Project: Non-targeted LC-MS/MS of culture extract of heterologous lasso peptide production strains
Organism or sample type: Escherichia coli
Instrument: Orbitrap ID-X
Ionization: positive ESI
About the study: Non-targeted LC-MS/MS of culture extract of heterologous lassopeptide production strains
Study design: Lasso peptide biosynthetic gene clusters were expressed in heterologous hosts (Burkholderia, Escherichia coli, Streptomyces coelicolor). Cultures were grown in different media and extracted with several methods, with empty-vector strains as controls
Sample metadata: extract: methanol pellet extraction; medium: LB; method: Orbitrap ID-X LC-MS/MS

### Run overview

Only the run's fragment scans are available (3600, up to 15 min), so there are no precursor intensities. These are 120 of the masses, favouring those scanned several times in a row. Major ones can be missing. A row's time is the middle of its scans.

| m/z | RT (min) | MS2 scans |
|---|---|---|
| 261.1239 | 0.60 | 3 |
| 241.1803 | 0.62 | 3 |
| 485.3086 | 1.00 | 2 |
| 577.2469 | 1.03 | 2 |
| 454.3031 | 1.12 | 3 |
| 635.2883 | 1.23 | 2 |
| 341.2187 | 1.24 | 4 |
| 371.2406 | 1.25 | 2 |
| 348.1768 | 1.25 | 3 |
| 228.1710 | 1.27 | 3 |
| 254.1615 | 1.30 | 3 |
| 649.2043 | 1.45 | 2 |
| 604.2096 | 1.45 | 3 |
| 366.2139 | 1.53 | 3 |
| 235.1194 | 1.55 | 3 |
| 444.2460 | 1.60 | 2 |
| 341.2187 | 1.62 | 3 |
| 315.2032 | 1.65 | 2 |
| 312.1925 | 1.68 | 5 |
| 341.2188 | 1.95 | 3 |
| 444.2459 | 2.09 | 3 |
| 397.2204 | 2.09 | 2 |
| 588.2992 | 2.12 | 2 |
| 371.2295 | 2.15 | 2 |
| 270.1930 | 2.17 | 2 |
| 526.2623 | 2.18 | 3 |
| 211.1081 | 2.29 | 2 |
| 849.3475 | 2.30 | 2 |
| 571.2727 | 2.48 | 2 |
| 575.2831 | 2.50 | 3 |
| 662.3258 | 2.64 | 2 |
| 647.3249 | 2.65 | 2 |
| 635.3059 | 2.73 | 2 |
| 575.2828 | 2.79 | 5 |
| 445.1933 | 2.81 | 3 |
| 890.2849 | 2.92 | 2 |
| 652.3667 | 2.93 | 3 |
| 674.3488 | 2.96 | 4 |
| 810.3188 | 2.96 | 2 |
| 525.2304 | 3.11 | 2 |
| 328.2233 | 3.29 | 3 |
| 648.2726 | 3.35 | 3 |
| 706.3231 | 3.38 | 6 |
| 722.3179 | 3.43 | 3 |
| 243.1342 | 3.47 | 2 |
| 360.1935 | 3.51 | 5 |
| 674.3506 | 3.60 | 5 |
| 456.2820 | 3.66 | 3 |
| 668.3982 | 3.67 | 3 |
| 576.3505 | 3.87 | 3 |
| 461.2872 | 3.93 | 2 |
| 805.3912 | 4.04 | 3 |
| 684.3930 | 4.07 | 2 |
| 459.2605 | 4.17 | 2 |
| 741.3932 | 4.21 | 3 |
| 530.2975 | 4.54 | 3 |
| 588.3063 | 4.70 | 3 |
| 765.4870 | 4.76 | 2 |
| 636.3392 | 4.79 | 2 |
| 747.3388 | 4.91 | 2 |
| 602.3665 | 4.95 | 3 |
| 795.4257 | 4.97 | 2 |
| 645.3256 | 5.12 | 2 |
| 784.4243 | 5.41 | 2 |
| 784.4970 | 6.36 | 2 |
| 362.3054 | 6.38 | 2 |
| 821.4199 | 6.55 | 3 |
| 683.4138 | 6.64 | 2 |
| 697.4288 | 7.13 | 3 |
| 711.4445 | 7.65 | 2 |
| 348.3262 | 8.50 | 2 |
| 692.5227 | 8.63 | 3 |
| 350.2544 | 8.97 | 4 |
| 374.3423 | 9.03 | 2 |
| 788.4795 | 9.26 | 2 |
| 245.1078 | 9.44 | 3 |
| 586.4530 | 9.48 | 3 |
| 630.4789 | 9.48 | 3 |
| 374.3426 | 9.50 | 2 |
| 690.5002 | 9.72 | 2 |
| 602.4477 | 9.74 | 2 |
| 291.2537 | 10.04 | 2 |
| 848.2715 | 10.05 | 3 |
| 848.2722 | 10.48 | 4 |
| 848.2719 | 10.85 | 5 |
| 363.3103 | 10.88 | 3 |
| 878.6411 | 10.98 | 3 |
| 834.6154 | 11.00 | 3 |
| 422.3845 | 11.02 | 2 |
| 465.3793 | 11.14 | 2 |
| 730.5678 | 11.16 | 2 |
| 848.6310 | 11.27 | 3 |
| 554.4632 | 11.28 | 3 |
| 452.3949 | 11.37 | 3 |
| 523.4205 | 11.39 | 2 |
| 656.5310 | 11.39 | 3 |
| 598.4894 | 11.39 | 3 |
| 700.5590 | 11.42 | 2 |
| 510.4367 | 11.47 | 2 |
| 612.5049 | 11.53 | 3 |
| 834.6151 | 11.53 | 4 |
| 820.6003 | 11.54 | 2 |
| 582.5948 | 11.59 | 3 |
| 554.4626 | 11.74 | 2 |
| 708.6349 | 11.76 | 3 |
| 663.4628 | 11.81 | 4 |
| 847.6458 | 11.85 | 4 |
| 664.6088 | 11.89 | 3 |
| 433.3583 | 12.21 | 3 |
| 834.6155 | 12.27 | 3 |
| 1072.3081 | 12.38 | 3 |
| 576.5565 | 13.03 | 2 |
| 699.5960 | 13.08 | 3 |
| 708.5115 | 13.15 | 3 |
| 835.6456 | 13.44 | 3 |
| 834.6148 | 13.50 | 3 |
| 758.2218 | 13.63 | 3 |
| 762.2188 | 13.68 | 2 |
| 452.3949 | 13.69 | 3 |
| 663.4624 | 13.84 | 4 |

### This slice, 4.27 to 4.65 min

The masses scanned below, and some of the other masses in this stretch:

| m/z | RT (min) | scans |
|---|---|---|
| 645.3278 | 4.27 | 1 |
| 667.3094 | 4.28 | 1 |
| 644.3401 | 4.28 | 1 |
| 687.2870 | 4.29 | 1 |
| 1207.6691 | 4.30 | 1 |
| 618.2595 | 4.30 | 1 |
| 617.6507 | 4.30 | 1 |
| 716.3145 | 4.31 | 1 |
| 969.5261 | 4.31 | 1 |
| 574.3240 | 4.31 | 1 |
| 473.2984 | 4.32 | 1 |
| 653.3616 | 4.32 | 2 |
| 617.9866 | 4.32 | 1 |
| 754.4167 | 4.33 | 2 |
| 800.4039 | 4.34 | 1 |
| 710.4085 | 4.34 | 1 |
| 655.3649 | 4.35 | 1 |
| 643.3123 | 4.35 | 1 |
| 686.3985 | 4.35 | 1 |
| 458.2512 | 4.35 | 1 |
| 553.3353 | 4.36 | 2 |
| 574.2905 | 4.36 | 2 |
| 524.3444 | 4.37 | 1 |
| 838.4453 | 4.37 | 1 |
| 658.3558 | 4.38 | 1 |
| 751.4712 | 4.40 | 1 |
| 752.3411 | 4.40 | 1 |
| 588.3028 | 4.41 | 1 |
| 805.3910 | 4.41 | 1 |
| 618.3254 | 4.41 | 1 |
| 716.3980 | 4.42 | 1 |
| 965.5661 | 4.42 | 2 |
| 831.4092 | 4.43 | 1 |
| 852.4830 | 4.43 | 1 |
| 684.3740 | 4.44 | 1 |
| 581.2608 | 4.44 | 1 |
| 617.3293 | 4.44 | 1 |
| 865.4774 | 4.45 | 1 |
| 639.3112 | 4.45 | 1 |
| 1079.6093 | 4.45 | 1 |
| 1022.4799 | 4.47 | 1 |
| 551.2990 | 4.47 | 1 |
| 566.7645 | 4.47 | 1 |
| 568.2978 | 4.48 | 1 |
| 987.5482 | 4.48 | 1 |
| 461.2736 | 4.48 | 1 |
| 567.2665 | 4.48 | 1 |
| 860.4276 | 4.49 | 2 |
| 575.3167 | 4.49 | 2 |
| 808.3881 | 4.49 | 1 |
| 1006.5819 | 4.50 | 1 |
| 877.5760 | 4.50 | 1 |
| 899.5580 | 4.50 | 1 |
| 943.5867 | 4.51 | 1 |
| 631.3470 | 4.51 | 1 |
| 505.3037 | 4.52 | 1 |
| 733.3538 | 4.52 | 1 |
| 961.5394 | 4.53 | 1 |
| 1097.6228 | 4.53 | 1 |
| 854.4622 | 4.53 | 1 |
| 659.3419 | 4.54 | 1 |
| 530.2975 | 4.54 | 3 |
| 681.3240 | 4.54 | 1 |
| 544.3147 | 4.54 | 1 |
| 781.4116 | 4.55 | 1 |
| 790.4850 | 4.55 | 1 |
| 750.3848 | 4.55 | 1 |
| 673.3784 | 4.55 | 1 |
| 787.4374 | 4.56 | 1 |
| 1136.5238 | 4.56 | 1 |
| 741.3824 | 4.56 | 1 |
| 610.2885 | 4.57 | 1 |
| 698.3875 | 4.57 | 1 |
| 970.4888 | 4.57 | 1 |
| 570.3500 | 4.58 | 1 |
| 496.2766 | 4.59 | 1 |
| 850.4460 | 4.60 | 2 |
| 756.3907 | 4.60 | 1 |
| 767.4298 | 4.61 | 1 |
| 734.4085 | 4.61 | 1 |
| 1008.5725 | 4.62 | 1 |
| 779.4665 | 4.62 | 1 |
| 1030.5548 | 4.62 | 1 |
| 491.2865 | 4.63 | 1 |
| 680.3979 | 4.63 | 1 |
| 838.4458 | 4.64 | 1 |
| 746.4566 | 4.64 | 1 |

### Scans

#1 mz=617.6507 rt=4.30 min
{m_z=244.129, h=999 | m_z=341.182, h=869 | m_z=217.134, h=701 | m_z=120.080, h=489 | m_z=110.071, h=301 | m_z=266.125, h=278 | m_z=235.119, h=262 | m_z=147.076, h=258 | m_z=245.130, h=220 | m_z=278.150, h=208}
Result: Small ions: 147.076 C5H11N2O3+, 120.080 C8H10N+, 110.071 C5H8N3+. Often a marker: 120.080 (phenylalanine immonium), 110.071 (histidine immonium); isomers are possible. Formula: undetermined. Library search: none.

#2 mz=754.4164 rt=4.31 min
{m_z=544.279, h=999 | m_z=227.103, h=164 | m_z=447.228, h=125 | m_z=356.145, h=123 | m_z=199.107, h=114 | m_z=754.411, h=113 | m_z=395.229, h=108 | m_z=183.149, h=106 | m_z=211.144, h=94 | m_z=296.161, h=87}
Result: C35H60N7O9S+; most likely C35H59N7O9S as [M+H]+. No structure assigned.
Structure candidates for C35H59N7O9S [M+H]+, most likely first: CCC(C)C(NC(=O)C1CCCN1)C(=O)N1CCCC1C(=O)N1CCCC1C(=O)NC(C(=O)NC(C(=O)NC(CCSC)C(=O)O)C(C)C)C(C)O (in silico) (0.11); not listed (0.89)
Peak formulas, by exact mass: 183.149: C10H19N2O+; 199.107: C9H15N2O3+; 211.144: C11H19N2O2+; 227.103: C10H15N2O4+; 447.228: C19H35N4O6S+; 754.411: C35H60N7O9S+ (precursor)

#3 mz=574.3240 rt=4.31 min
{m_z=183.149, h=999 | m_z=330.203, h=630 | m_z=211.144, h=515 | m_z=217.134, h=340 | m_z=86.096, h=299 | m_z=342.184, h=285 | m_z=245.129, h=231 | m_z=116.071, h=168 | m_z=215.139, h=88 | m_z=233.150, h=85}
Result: Small ions: 116.071 C5H10NO2+, 86.096 C5H12N+. Often a marker: 86.096 (leucine or isoleucine immonium); isomers are possible. Formula: undetermined. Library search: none.

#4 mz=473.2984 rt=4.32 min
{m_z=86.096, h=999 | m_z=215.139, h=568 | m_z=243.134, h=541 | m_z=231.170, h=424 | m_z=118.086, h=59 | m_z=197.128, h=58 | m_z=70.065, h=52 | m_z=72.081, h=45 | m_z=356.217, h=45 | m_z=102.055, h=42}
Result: C22H41N4O7+; most likely C22H40N4O7 as [M+H]+. No structure assigned.
Peak formulas, by exact mass: 70.065: C4H8N+; 72.081: C4H10N+; 86.096: C5H12N+; 102.055: C4H8NO2+; 118.086: C5H12NO2+; 197.128: C10H17N2O2+; 215.139: C10H19N2O3+; 231.170: C11H23N2O3+; 243.134: C11H19N2O4+; 356.217: C17H30N3O5+

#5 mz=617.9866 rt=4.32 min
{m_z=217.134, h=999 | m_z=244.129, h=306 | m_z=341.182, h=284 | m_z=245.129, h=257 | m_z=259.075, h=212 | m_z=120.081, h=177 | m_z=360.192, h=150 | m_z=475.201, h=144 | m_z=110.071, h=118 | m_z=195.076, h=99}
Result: Small ions: 120.081 C8H10N+, 110.071 C5H8N3+. Often a marker: 120.081 (phenylalanine immonium); isomers are possible. Formula: undetermined. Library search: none.

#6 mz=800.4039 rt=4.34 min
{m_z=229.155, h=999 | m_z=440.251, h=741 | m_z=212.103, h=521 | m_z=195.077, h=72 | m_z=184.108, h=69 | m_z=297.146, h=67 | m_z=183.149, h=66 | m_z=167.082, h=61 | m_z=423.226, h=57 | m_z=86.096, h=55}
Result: Small ions: 167.082 C8H11N2O2+, 86.096 C5H12N+. Formula: undetermined. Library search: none.

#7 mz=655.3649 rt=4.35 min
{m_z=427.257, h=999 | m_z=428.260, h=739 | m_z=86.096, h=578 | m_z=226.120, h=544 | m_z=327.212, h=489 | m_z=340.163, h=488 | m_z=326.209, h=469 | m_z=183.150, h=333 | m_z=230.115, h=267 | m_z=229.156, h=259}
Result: Small ions: 86.096 C5H12N+. Often a marker: 86.096 (leucine or isoleucine immonium); isomers are possible. Formula: undetermined. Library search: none.

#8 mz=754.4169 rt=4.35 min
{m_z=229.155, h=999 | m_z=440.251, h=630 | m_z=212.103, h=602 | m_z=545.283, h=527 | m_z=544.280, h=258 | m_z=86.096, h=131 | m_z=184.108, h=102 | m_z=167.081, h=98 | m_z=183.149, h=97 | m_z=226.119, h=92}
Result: C35H60N7O9S+; most likely C35H59N7O9S as [M+H]+. No structure assigned. A better scan would help confirm this.
Peak formulas, by exact mass: 86.096: C5H12N+; 167.081: C8H11N2O2+; 183.149: C10H19N2O+; 184.108: C8H14N3O2+; 212.103: C9H14N3O3+; 226.119: C10H16N3O3+; 229.155: C11H21N2O3+; 440.251: C20H34N5O6+

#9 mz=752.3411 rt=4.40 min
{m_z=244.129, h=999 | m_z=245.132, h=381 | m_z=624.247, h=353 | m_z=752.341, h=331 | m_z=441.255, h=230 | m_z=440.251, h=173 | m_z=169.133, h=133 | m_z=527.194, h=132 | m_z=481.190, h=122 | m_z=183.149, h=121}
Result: Tentative composition C40H46N7O8+. This ion alone may not settle the call.
Peak formulas, by exact mass: 169.133: C9H17N2O+; 183.149: C10H19N2O+; 244.129: C10H18N3O4+; 441.255: C29H33N2O2+; 481.190: C33H25N2O2+; 752.341: C40H46N7O8+ (precursor)

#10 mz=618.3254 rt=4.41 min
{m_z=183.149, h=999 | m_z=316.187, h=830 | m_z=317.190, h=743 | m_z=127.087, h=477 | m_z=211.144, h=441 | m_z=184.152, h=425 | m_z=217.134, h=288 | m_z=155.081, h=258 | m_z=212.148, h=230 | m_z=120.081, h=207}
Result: Tentative composition C29H44N7O8+.
Peak formulas, by exact mass: 120.081: C8H10N+; 127.087: C6H11N2O+; 155.081: C7H11N2O2+; 183.149: C10H19N2O+; 211.144: C11H19N2O2+; 217.134: C13H17N2O+; 317.190: C23H25O+

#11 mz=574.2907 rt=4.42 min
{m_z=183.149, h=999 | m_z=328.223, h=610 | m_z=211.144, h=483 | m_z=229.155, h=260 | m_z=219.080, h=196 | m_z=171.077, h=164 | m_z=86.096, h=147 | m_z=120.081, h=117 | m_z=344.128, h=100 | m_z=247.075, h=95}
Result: Small ions: 171.077 C7H11N2O3+, 120.081 C8H10N+, 86.096 C5H12N+. Formula: undetermined. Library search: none.

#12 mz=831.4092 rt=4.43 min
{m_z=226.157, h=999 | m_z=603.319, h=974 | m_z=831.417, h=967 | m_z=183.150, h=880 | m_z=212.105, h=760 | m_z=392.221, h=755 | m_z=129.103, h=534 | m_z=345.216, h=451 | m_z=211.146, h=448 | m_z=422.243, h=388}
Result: Small ions: 129.103 C6H13N2O+. Formula: undetermined. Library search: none.

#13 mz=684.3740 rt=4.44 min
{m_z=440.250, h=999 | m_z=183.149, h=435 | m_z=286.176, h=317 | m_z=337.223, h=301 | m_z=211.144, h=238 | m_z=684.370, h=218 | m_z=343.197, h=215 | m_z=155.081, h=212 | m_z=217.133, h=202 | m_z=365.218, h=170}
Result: Formula: undetermined. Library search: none.

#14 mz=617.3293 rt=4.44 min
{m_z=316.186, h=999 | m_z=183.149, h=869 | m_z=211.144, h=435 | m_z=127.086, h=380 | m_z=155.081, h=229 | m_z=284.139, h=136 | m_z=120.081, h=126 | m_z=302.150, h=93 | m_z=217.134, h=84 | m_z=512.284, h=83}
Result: C30H45N6O8+; most likely C30H44N6O8 as [M+H]+. No structure assigned. Class: Polypeptides.
Structure candidates for C30H44N6O8 [M+H]+, most likely first: CC(C)CC(NC(=O)C1CCCN1C(=O)C(Cc1ccccc1)NC(=O)C1CCCN1C(=O)CN)C(=O)NC(CO)C(=O)O (in silico) (0.08); CCC(C)C(NC(=O)C1CCCN1C(=O)C(Cc1ccccc1)NC(=O)C1CCCN1C(=O)CN)C(=O)NC(CO)C(=O)O (in silico) (0.08); not listed (0.84)
Peak formulas, by exact mass: 120.081: C8H10N+; 127.086: C6H11N2O+; 155.081: C7H11N2O2+; 183.149: C10H19N2O+; 211.144: C11H19N2O2+; 217.134: C13H17N2O+; 284.139: C16H18N3O2+; 302.150: C16H20N3O3+; 316.186: C14H26N3O5+

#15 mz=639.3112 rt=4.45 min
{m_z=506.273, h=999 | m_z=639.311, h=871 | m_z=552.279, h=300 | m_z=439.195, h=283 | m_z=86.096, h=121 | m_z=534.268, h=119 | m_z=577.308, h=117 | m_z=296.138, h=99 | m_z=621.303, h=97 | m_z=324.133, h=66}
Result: Comes out with scan 14, and the two masses fit one molecule, C30H44N6O8, as [M+H]+ there and [M+Na]+ here. The ion is then C30H44N6NaO8+.
Peak formulas, by exact mass: 86.096: C5H12N+; 534.268: C27H37N5NaO5+; 552.279: C27H39N5NaO6+ (C3H5NO2 lost); 621.303: C30H42N6NaO7+ (H2O lost); 639.311: C30H44N6NaO8+ (precursor)

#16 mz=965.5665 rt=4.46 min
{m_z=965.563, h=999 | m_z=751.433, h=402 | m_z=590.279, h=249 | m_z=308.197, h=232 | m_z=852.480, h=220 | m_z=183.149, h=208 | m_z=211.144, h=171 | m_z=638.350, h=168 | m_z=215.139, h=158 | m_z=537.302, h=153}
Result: C45H77N10O13+; most likely C45H76N10O13 as [M+H]+. No structure assigned. Class: Polypeptides.
Structure candidates for C45H76N10O13 [M+H]+, most likely first: CCC(C)C(N)C(=O)N1CCCC1C(=O)N1CCCC1C(=O)NC(CC(C)C)C(=O)NC(C(=O)NC(CCC(N)=O)C(=O)NC(C(=O)N1CCCC1C(=O)NC(C(=O)O)C(C)C)C(C)O)C(C)O (0.51); not listed (0.49)
Peak formulas, by exact mass: 183.149: C10H19N2O+; 211.144: C11H19N2O2+; 215.139: C10H19N2O3+; 308.197: C16H26N3O3+; 852.480: C39H66N9O12+; 965.563: C45H77N10O13+ (precursor)

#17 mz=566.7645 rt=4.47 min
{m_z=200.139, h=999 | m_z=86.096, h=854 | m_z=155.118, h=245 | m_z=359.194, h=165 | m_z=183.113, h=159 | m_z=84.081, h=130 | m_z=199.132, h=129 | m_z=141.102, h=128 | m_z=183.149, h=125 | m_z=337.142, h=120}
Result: Small ions: 155.118 C8H15N2O+, 86.096 C5H12N+, 84.081 C5H10N+. Often a marker: 86.096 (leucine or isoleucine immonium); isomers are possible. Formula: undetermined. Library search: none.

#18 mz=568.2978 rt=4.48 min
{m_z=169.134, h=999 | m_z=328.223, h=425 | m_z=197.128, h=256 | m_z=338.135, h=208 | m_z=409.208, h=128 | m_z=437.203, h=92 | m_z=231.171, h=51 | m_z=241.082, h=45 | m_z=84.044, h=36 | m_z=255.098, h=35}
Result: C26H42N5O9+; most likely C26H41N5O9 as [M+H]+. No structure assigned. Class: Polypeptides.
Structure candidates for C26H41N5O9 [M+H]+, most likely first: CC(C)CC(NC(=O)C(NC(=O)C1CCCN1C(=O)C(CCC(=O)O)NC(=O)C1CCC(=O)N1)C(C)C)C(=O)O (in silico) (0.08); CCC(C)C(NC(=O)C(NC(=O)C1CCCN1C(=O)C(CCC(=O)O)NC(=O)C1CCC(=O)N1)C(C)C)C(=O)O (in silico) (0.03); not listed (0.89)
Peak formulas, by exact mass: 169.134: C9H17N2O+; 197.128: C10H17N2O2+; 231.171: C11H23N2O3+; 241.082: C10H13N2O5+; 328.223: C16H30N3O4+; 338.135: C15H20N3O6+; 409.208: C19H29N4O6+; 437.203: C20H29N4O7+

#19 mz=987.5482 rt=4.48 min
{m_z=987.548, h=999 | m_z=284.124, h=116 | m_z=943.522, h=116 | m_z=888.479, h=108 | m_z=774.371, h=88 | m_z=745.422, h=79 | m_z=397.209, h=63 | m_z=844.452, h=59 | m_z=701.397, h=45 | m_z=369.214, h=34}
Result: Appears at about the same time as scan 16, and together they fit one molecule, C45H76N10O13, as [M+H]+ there and [M+Na]+ here. Tentatively CCC(C)C(N)C(=O)N1CCCC1C(=O)N1CCCC1C(=O)NC(CC(C)C)C(=O)NC(C(=O)NC(CCC(N)=O)C(=O)NC(C(=O)N1CCCC1C(=O)NC(C(=O)O)C(C)C)C(C)O)C(C)O or a related isomer (C45H76N10O13, [M+Na]+). This ion alone may not settle the call.
Peak formulas, by exact mass: 774.371: C38H54N4O13+•; 844.452: C38H63N9NaO11+; 987.548: C45H76N10NaO13+ (precursor)

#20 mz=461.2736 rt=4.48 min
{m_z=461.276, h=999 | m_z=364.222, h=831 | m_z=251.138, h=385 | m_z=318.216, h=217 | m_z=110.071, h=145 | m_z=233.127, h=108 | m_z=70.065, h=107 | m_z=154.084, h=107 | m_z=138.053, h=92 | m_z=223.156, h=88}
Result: C22H38N4NaO5+; most likely C22H38N4O5 as [M+Na]+. No structure assigned. Class: Polypeptides.
Structure candidates for C22H38N4O5 [M+Na]+, most likely first: CC(C)CC(N)C(=O)N1CCCC1C(=O)NC(CC(C)C)C(=O)N1CCCC1C(=O)O (in silico) (0.07); CCC(C)C(NC(=O)C1CCCN1C(=O)C(N)CC(C)C)C(=O)N1CCCC1C(=O)O (in silico) (0.05); CCC(C)C(N)C(=O)N1CCCC1C(=O)NC(CC(C)C)C(=O)N1CCCC1C(=O)O (in silico) (0.03); not listed (0.85)
Peak formulas, by exact mass: 70.065: C4H8N+; 110.071: C5H8N3+; 138.053: C5H9NNaO2+; 154.084: C6H13NNaO2+; 223.156: C11H19N4O+; 233.127: C11H18N2NaO2+; 251.138: C13H19N2O3+; 461.276: C22H38N4NaO5+ (precursor)

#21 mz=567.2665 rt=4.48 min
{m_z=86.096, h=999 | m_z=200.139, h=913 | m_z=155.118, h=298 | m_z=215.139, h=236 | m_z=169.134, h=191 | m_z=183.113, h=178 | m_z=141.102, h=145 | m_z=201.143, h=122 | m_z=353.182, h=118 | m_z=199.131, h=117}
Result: Small ions: 169.134 C9H17N2O+, 155.118 C8H15N2O+, 141.102 C7H13N2O+, 86.096 C5H12N+. Often a marker: 86.096 (leucine or isoleucine immonium); isomers are possible. Formula: undetermined. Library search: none.

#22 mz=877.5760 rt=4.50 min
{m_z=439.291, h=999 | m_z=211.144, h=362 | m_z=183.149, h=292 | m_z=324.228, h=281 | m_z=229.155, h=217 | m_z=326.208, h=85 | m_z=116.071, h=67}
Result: Elutes with scan 20, and the two masses fit one molecule, C22H38N4O5, as [M+Na]+ there and [2M+H]+ here. The ion is then C44H77N8O10+.
Peak formulas, by exact mass: 116.071: C5H10NO2+; 183.149: C10H19N2O+; 211.144: C11H19N2O2+; 229.155: C11H21N2O3+; 324.228: C17H30N3O3+

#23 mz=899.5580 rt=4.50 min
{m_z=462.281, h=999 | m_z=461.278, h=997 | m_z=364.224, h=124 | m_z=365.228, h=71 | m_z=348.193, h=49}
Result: Elutes with scan 20, and the two masses fit one molecule, C22H38N4O5, as [M+Na]+ there and [2M+Na]+ here. So this ion is probably C44H76N8NaO10+.

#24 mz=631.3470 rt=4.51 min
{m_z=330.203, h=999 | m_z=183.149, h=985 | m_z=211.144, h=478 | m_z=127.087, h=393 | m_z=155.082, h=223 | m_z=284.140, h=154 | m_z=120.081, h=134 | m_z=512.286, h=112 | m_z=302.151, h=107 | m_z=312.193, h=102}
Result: C31H47N6O8+; most likely C31H46N6O8 as [M+H]+. No structure assigned. Class: Polypeptides.
Peak formulas, by exact mass: 120.081: C8H10N+; 127.087: C6H11N2O+; 155.082: C7H11N2O2+; 183.149: C10H19N2O+; 211.144: C11H19N2O2+; 284.140: C16H18N3O2+; 302.151: C16H20N3O3+; 312.193: C15H26N3O4+; 330.203: C15H28N3O5+; 512.286: C27H38N5O5+

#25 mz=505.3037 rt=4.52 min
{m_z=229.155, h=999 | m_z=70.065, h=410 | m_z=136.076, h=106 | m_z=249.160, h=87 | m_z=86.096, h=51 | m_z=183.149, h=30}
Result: Tentatively CCC(C)C(NC(=O)C1CCCN1C(=O)C(NC(=O)C(N)Cc1ccc(O)cc1)C(C)CC)C(=O)O or a related isomer (C26H40N4O6, [M+H]+).
Peak formulas, by exact mass: 70.065: C4H8N+; 86.096: C5H12N+; 136.076: C8H10NO+; 229.155: C11H21N2O3+; 249.160: C14H21N2O2+

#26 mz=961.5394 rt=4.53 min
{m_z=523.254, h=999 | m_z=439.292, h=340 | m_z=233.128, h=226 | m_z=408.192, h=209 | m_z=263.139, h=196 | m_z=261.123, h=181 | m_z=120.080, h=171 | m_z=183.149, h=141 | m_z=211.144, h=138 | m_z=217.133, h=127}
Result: Tentative composition C50H73N8O11+.
Peak formulas, by exact mass: 120.080: C8H10N+; 183.149: C10H19N2O+; 211.144: C11H19N2O2+; 217.133: C13H17N2O+; 233.128: C13H17N2O2+; 261.123: C14H17N2O3+; 263.139: C14H19N2O3+

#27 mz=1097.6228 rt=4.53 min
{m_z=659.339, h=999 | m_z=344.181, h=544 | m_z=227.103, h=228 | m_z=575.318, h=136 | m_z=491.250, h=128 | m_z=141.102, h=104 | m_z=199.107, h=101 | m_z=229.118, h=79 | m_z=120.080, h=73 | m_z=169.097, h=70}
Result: Tentative composition C49H85N12O16+. This ion alone may not settle the call.
Peak formulas, by exact mass: 120.080: C8H10N+; 141.102: C7H13N2O+; 169.097: C8H13N2O2+; 199.107: C9H15N2O3+; 227.103: C10H15N2O4+; 229.118: C10H17N2O4+

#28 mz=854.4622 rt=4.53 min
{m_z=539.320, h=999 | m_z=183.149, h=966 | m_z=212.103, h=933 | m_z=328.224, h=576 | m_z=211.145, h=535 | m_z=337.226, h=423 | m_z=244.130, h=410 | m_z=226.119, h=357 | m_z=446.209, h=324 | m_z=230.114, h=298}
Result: C38H64N9O13+; most likely C38H63N9O13 as [M+H]+. No structure assigned. A better scan would help confirm this.
Peak formulas, by exact mass: 183.149: C10H19N2O+; 211.145: C11H19N2O2+; 212.103: C9H14N3O3+; 226.119: C10H16N3O3+

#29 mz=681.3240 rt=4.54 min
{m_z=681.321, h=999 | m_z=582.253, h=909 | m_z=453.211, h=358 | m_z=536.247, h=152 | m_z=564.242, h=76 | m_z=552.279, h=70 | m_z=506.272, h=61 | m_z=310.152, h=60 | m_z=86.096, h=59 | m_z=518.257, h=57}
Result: C32H46N6NaO9+; most likely C32H46N6O9 as [M+Na]+. No structure assigned.
Peak formulas, by exact mass: 86.096: C5H12N+; 310.152: C16H21N3NaO2+; 518.257: C23H37N5NaO7+; 536.247: C26H35N5NaO6+; 552.279: C27H39N5NaO6+; 564.242: C27H35N5NaO7+; 681.321: C32H46N6NaO9+ (precursor)

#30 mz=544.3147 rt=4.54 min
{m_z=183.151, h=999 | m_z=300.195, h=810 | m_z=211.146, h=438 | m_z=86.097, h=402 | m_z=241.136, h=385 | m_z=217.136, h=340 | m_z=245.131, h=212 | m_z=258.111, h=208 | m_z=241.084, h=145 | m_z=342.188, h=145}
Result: C28H42N5O6+; most likely C28H41N5O6 as [M+H]+. No structure assigned.

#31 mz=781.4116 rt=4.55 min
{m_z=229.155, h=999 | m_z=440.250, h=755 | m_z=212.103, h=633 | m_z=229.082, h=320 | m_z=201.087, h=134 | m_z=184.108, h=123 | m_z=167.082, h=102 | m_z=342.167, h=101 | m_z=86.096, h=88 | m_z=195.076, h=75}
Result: Small ions: 167.082 C8H11N2O2+, 86.096 C5H12N+. Formula: undetermined. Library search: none.

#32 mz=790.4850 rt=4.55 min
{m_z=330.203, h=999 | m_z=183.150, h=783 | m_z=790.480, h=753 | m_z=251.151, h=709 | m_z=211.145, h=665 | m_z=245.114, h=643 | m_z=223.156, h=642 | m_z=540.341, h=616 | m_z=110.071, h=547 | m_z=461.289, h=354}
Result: Small ions: 110.071 C5H8N3+. Often a marker: 110.071 (histidine immonium); isomers are possible. Formula: undetermined. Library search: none.

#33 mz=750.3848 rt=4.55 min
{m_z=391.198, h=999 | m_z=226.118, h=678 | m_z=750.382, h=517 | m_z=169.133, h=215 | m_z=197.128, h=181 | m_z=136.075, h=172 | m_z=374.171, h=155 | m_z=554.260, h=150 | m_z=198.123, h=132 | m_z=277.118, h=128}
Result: C38H52N7O9+; most likely C38H51N7O9 as [M+H]+. No structure assigned. Class: Carboxylic acids and derivatives.
Peak formulas, by exact mass: 136.075: C8H10NO+; 169.133: C9H17N2O+; 197.128: C10H17N2O2+; 198.123: C9H16N3O2+; 226.118: C10H16N3O3+; 391.198: C19H27N4O5+; 554.260: C28H36N5O7+; 750.382: C38H52N7O9+ (precursor)

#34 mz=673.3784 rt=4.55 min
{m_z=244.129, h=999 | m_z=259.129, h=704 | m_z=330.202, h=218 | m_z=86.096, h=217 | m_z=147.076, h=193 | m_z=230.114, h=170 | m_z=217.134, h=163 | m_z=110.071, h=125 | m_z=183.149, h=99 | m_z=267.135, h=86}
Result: Small ions: 147.076 C5H11N2O3+, 110.071 C5H8N3+, 86.096 C5H12N+. Often a marker: 86.096 (leucine or isoleucine immonium); isomers are possible. Formula candidates: C30H53N6O11+, score 0.11. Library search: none.

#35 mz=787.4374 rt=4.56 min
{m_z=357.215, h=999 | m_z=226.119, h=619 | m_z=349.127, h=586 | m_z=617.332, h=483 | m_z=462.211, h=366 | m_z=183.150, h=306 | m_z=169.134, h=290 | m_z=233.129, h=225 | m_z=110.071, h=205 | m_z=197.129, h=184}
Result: Small ions: 169.134 C9H17N2O+, 110.071 C5H8N3+. Often a marker: 110.071 (histidine immonium); isomers are possible. Formula: undetermined. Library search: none.

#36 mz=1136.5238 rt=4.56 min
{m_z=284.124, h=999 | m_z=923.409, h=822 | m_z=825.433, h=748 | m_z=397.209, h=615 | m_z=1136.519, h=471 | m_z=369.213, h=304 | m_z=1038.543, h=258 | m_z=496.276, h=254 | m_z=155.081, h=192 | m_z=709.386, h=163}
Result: Losses from the precursor: H3PO4 to 1038.543. Small ions: 155.081 C7H11N2O2+. Formula: undetermined. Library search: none.

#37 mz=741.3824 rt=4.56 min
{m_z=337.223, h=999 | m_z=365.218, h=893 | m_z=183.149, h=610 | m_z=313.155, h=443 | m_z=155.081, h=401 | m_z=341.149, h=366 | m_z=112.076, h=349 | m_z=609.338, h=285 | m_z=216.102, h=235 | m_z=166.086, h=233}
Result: Tentative composition C37H53N6O10+. This ion alone may not settle the call.
Peak formulas, by exact mass: 112.076: C6H10NO+; 155.081: C7H11N2O2+; 166.086: C9H12NO2+; 183.149: C10H19N2O+; 216.102: C13H14NO2+; 313.155: C18H21N2O3+

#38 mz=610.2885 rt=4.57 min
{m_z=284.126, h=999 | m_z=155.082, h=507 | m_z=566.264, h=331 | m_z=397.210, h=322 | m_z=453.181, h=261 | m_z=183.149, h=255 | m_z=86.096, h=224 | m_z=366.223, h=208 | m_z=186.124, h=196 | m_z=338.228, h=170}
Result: Small ions: 155.082 C7H11N2O2+, 86.096 C5H12N+. Often a marker: 86.096 (leucine or isoleucine immonium); isomers are possible. Formula: undetermined. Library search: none.

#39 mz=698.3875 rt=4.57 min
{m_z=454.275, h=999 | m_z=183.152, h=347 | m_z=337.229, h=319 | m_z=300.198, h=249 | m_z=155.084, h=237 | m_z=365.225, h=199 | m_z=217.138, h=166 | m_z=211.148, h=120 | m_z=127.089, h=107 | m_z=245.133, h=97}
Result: Tentative composition C35H52N7O8+.
Structure candidates for C35H51N7O8 [M+H]+, most likely first: CCC(C)C(NC(=O)C1CCCN1C(=O)CNC(=O)C1CCCN1C(=O)C(Cc1ccccc1)NC(=O)C1CCCN1)C(=O)NC(C)C(=O)O (in silico) (0.09); CC(C)CC(NC(=O)C1CCCN1C(=O)CNC(=O)C1CCCN1C(=O)C(Cc1ccccc1)NC(=O)C1CCCN1)C(=O)NC(C)C(=O)O (in silico) (0.05); not listed (0.86)
Peak formulas, by exact mass: 211.148: C16H19+; 245.133: C19H17+; 300.198: C8H26N7O5+; 365.225: C28H29+; 454.275: C31H36NO2+

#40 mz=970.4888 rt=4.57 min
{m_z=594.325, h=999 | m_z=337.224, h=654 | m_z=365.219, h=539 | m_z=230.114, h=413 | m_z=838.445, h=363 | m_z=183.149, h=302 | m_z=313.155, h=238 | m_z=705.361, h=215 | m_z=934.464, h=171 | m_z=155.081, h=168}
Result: Losses from the precursor: 2 H2O to 934.464, C5H8O4 to 838.445. Small ions: 155.081 C7H11N2O2+. Formula: undetermined. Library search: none.

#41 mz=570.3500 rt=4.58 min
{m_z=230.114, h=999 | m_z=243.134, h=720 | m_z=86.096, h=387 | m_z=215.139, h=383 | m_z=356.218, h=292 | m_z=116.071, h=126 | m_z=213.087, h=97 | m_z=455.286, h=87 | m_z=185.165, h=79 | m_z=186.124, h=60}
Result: C27H48N5O8+; most likely C27H47N5O8 as [M+H]+. No structure assigned. A better scan would help confirm this.
Peak formulas, by exact mass: 86.096: C5H12N+; 116.071: C5H10NO2+; 185.165: C10H21N2O+; 186.124: C8H16N3O2+; 213.087: C9H13N2O4+; 215.139: C10H19N2O3+; 230.114: C9H16N3O4+; 243.134: C11H19N2O4+; 356.218: C17H30N3O5+; 455.286: C22H39N4O6+

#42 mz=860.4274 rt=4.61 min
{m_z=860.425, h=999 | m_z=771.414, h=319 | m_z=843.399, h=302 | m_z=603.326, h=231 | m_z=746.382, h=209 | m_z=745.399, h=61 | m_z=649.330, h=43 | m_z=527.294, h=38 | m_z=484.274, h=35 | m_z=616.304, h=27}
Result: C41H59N9NaO10+; most likely C41H59N9O10 as [M+Na]+. No structure assigned. Class: Peptidomimetics.
Structure candidates for C41H59N9O10 [M+Na]+, most likely first: CCC(C)C(NC(=O)C1CCCN1C(=O)CNC(=O)C1CCCN1C(=O)C(Cc1ccccc1)NC(=O)C1CCCN1)C(=O)N1CCCC1C(=O)NC(CC(N)=O)C(=O)O (0.22); CC(C)CC(NC(=O)C1CCCN1C(=O)CNC(=O)C1CCCN1C(=O)C(Cc1ccccc1)NC(=O)C1CCCN1)C(=O)N1CCCC1C(=O)NC(CC(N)=O)C(=O)O (in silico) (0.09); not listed (0.69)
Peak formulas, by exact mass: 745.399: C37H54N8NaO7+; 843.399: C41H56N8NaO10+ (NH3 lost); 860.425: C41H59N9NaO10+ (precursor)

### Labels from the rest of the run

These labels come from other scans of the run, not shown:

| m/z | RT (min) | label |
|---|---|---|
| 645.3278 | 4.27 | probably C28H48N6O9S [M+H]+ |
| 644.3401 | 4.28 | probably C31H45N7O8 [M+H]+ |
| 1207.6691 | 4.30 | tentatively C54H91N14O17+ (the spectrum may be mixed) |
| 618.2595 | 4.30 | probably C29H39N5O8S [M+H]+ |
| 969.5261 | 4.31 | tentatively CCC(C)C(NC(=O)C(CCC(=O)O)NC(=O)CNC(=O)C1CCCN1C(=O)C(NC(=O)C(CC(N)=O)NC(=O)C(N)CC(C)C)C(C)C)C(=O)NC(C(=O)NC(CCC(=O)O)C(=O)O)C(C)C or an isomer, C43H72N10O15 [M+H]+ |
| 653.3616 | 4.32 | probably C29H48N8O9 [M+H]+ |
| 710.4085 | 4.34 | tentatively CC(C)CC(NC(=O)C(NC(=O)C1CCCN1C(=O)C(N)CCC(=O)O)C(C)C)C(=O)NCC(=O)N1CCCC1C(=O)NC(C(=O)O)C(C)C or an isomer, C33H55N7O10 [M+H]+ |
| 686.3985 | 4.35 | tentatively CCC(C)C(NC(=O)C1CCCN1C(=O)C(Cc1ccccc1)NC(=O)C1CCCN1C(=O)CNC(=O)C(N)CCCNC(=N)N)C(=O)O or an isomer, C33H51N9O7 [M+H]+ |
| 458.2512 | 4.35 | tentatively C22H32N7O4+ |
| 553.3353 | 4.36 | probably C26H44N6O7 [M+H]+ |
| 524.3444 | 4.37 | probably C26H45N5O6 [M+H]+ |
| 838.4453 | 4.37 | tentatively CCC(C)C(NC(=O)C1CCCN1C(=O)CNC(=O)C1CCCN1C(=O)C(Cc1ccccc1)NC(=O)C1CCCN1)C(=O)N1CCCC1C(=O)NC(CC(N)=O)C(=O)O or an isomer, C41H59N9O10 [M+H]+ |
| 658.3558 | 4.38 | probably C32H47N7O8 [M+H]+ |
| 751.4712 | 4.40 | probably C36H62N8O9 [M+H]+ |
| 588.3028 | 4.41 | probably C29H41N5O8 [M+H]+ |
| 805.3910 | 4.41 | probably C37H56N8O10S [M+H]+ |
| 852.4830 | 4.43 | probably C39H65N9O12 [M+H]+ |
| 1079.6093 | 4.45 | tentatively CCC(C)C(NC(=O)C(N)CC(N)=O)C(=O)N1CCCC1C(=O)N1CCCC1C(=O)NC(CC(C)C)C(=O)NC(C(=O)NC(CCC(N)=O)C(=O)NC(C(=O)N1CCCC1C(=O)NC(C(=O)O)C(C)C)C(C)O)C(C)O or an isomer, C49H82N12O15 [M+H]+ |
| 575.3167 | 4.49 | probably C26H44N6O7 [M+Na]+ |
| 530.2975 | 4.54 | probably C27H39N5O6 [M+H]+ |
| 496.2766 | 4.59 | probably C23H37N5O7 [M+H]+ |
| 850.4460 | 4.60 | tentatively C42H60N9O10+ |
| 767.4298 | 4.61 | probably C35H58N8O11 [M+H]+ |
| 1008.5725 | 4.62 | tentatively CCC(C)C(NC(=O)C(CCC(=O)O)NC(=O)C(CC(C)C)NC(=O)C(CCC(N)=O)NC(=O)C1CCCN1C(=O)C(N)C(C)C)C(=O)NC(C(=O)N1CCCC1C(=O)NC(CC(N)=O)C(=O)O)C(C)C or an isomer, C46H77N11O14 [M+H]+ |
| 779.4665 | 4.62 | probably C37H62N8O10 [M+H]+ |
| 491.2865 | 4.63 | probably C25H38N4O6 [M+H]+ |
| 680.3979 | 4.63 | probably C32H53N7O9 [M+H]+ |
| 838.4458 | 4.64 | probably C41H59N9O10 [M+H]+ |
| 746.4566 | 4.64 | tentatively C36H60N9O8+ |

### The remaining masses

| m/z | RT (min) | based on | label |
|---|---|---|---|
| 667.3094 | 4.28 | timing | probably [M+Na]+ of the molecule that gives 645.3278 (C28H48N6O9S) |
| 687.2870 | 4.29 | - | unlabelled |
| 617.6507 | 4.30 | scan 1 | unlabelled |
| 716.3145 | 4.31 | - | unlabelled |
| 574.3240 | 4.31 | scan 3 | unlabelled |
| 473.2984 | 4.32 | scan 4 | probably C22H40N4O7 [M+H]+ |
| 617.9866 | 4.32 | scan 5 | unlabelled |
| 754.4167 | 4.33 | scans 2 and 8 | probably C35H59N7O9S [M+H]+ |
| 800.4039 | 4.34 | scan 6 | unlabelled |
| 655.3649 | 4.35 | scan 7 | unlabelled |
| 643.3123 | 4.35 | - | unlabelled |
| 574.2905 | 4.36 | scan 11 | unlabelled |
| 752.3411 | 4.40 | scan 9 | tentatively C40H46N7O8+ |
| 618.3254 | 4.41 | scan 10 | tentatively C29H44N7O8+ |
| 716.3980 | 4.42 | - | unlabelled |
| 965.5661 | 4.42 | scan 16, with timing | probably [M+H]+ of the molecule that gives 987.5482 (C45H76N10O13) |
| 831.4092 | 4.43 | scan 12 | unlabelled |
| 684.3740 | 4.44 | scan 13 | unlabelled |
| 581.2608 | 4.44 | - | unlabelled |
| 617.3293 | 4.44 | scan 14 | probably C30H44N6O8 [M+H]+ |
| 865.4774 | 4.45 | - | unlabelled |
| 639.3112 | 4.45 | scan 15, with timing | probably [M+Na]+ of the molecule that gives 617.3293 (C30H44N6O8) |
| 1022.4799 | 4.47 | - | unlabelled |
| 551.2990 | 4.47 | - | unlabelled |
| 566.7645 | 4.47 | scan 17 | unlabelled |
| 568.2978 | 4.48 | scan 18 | probably C26H41N5O9 [M+H]+ |
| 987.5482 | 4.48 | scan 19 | tentatively CCC(C)C(N)C(=O)N1CCCC1C(=O)N1CCCC1C(=O)NC(CC(C)C)C(=O)NC(C(=O)NC(CCC(N)=O)C(=O)NC(C(=O)N1CCCC1C(=O)NC(C(=O)O)C(C)C)C(C)O)C(C)O or an isomer, C45H76N10O13 [M+Na]+ |
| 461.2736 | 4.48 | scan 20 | probably C22H38N4O5 [M+Na]+ |
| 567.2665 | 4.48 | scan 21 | unlabelled |
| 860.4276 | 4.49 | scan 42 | probably C41H59N9O10 [M+Na]+ |
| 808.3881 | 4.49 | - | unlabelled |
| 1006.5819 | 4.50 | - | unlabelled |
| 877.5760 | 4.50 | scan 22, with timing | probably [2M+H]+ of the molecule that gives 461.2736 (C22H38N4O5) |
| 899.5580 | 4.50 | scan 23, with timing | probably [2M+Na]+ of the molecule that gives 461.2736 (C22H38N4O5) |
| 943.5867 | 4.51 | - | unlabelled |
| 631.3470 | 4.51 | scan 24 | probably C31H46N6O8 [M+H]+ |
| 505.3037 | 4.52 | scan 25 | tentatively CCC(C)C(NC(=O)C1CCCN1C(=O)C(NC(=O)C(N)Cc1ccc(O)cc1)C(C)CC)C(=O)O or an isomer, C26H40N4O6 [M+H]+ |
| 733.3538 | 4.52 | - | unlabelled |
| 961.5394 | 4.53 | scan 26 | tentatively C50H73N8O11+ |
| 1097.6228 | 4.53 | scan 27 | tentatively C49H85N12O16+ |
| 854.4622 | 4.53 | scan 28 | probably C38H63N9O13 [M+H]+ |
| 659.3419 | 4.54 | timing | probably [M+H]+ of the molecule that gives 681.3240 (C32H46N6O9) |
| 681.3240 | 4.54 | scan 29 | probably C32H46N6O9 [M+Na]+ |
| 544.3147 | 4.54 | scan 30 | probably C28H41N5O6 [M+H]+ |
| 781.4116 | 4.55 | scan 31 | unlabelled |
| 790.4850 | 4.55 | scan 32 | unlabelled |
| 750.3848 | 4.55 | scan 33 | probably C38H51N7O9 [M+H]+ |
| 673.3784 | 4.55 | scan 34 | unlabelled |
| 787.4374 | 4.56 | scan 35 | unlabelled |
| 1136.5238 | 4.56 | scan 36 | unlabelled |
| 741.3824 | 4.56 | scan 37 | tentatively C37H53N6O10+ |
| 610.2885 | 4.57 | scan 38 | unlabelled |
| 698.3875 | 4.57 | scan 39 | tentatively C35H52N7O8+ |
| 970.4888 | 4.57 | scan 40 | unlabelled |
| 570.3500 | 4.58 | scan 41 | probably C27H47N5O8 [M+H]+ |
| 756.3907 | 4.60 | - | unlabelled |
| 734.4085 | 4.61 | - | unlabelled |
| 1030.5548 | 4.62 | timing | probably [M+Na]+ of the molecule that gives 1008.5725 (C46H77N11O14) |

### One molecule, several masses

- At 4.27 min, 2 masses probably come from one molecule, C28H48N6O9S: 645.3278 [M+H]+ and 667.3094 [M+Na]+.
- At 4.44 min, 2 masses probably come from one molecule, C30H44N6O8: 617.3293 [M+H]+ and 639.3112 [M+Na]+.
- At 4.48 min, 2 masses probably come from one molecule, tentatively CCC(C)C(N)C(=O)N1CCCC1C(=O)N1CCCC1C(=O)NC(CC(C)C)C(=O)NC(C(=O)NC(CCC(N)=O)C(=O)NC(C(=O)N1CCCC1C(=O)NC(C(=O)O)C(C)C)C(C)O)C(C)O or an isomer (C45H76N10O13): 987.5482 [M+Na]+ and 965.5661 [M+H]+.
- At 4.48 min, 3 masses probably come from one molecule, C22H38N4O5: 461.2736 [M+Na]+, 877.5760 [2M+H]+ and 899.5580 [2M+Na]+.
- At 4.54 min, 2 masses probably come from one molecule, C32H46N6O9: 681.3240 [M+Na]+ and 659.3419 [M+H]+.
- At 4.62 min, 2 masses probably come from one molecule, tentatively CCC(C)C(NC(=O)C(CCC(=O)O)NC(=O)C(CC(C)C)NC(=O)C(CCC(N)=O)NC(=O)C1CCCN1C(=O)C(N)C(C)C)C(=O)NC(C(=O)N1CCCC1C(=O)NC(CC(N)=O)C(=O)O)C(C)C or an isomer (C46H77N11O14): 1008.5725 [M+H]+ and 1030.5548 [M+Na]+.